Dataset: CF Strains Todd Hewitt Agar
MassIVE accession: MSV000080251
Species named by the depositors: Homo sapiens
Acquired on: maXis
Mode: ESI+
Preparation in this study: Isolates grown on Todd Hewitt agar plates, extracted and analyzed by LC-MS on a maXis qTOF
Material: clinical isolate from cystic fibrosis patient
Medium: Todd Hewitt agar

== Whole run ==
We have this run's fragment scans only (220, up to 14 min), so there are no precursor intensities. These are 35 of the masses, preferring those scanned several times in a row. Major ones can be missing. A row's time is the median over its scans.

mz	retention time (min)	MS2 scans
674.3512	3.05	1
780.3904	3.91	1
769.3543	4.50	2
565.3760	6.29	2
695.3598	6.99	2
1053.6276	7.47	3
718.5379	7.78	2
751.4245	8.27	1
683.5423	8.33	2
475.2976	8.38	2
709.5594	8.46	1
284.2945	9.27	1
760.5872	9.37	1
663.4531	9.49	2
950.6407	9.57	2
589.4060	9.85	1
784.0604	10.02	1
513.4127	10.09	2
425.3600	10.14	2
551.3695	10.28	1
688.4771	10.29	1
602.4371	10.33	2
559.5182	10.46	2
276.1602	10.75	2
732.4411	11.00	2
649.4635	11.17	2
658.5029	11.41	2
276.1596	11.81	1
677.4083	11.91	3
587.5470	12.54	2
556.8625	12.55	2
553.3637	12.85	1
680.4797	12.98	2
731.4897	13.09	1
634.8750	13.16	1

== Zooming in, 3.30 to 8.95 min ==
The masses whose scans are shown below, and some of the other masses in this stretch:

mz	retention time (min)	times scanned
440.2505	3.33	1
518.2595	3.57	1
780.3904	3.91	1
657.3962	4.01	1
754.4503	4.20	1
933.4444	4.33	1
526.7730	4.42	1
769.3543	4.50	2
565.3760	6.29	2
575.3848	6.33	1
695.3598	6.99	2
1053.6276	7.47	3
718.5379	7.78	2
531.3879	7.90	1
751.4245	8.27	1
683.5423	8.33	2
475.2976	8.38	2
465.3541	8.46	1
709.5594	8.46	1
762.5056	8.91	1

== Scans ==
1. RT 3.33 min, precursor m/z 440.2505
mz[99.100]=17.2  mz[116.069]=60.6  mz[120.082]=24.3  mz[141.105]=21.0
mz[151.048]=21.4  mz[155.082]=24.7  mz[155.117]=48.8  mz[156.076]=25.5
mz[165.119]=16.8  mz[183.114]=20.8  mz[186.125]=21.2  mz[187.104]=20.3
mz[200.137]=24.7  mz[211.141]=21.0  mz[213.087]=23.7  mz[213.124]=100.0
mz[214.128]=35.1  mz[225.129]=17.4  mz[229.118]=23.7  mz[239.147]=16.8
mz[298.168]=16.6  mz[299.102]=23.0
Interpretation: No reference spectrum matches. Formula: undetermined. Low-mass fragments fit 116.069 C5H10NO2+.

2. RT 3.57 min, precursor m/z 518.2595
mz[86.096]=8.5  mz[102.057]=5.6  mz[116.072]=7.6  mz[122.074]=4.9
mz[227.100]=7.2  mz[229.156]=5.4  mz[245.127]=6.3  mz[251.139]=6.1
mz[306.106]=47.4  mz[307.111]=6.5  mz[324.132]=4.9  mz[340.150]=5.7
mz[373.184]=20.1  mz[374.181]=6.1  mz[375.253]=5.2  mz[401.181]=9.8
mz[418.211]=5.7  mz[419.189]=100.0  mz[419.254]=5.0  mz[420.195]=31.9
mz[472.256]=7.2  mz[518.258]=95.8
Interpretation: Ion formula probably C24H40NO11+. This spectrum alone may not be enough to confirm it.
Assigned peaks:
m/z 373.184 C18H29O8+
m/z 374.181 C17H28NO8+
m/z 375.253 C23H35O4+
m/z 401.181 C19H29O9+
m/z 419.189 C19H31O10+ loss of C5H9NO
m/z 472.256 C23H38NO9+ loss of CH2O2
m/z 518.258 C24H40NO11+ precursor

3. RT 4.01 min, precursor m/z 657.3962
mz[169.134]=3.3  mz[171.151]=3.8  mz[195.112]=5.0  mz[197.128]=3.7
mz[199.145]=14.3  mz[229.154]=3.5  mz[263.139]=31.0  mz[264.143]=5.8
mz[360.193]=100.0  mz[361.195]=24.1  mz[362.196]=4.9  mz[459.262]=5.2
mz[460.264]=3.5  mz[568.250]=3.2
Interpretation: Likely CC(C)C(N)C(=O)NC(C(=O)NC(C(=O)N1CCCC1C(=O)N1CCCC1C(=O)NC(Cc1ccccc1)C(=O)O)C(C)C)C(C)C or a close isomer (C34H52N6O7, [M+H]+). Class: Polypeptides.
Assigned peaks:
m/z 195.112 C10H15N2O2+
m/z 199.145 C10H19N2O2+
m/z 263.139 C14H19N2O3+
m/z 459.262 C24H35N4O5+

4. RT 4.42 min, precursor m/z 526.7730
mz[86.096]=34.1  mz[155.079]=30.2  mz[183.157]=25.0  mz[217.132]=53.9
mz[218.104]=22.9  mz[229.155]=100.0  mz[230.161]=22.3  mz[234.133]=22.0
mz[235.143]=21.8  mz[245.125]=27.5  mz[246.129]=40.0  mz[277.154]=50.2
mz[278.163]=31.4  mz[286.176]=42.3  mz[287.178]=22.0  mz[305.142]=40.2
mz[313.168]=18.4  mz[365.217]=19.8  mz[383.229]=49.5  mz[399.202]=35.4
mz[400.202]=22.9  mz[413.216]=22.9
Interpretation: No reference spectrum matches. Formula: undetermined. Low-mass fragments fit 86.096 C5H12N+. Possible markers: 86.096 (leucine or isoleucine immonium).

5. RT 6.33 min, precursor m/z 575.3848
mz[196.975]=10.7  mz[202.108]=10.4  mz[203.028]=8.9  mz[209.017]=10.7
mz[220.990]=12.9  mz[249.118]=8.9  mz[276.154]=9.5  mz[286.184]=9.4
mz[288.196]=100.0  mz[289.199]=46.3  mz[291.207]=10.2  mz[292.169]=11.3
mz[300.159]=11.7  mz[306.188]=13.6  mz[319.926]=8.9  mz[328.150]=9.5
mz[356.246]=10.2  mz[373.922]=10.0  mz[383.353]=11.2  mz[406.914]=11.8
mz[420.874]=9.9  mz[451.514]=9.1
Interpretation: Ion formula probably C36H51N2O4+. Another ion of the same compound would help confirm this.
Assigned peaks:
m/z 202.108 C9H16NO4+
m/z 288.196 C18H26NO2+
m/z 292.169 C20H22NO+
m/z 300.159 C18H22NO3+

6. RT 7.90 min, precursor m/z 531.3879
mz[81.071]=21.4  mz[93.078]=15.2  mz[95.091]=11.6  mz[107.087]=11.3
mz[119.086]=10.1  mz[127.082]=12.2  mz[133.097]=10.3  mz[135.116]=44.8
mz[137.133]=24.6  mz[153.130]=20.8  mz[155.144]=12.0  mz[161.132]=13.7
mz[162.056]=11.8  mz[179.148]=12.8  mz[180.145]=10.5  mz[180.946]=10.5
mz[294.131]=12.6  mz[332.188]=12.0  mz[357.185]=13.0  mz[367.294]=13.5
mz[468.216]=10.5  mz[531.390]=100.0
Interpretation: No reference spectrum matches. Formula: undetermined. Low-mass fragments fit 161.132 C12H17+, 119.086 C9H11+.

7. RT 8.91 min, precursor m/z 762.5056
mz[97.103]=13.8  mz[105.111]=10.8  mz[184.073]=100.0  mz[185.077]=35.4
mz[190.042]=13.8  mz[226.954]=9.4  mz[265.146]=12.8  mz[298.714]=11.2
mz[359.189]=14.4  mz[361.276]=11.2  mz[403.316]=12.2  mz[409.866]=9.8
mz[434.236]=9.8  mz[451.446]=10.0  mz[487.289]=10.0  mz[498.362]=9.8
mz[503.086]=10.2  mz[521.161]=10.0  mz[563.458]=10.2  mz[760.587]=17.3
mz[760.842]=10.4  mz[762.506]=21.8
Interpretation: Ion formula probably C43H73NO8P+. Class: Glycerophospholipids.
Assigned peaks:
m/z 184.073 C5H15NO4P+
m/z 403.316 C26H43O3+
m/z 451.446 C30H59O2+
m/z 762.506 C43H73NO8P+ precursor

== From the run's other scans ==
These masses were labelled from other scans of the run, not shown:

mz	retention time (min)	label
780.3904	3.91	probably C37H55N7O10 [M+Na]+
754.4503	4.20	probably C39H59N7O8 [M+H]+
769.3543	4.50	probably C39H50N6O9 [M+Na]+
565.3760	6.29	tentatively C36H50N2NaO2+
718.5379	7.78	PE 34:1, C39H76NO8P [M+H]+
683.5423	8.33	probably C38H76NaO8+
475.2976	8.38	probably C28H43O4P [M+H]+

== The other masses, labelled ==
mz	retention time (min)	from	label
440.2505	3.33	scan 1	no label
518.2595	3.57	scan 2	tentatively C24H40NO11+
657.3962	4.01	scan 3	likely CC(C)C(N)C(=O)NC(C(=O)NC(C(=O)N1CCCC1C(=O)N1CCCC1C(=O)NC(Cc1ccccc1)C(=O)O)C(C)C)C(C)C or an isomer, C34H52N6O7 [M+H]+
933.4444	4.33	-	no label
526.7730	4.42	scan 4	no label
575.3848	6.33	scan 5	tentatively C36H51N2O4+
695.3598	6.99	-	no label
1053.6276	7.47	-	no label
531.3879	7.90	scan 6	no label
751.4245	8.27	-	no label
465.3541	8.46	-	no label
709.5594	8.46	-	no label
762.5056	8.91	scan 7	tentatively C43H73NO8P+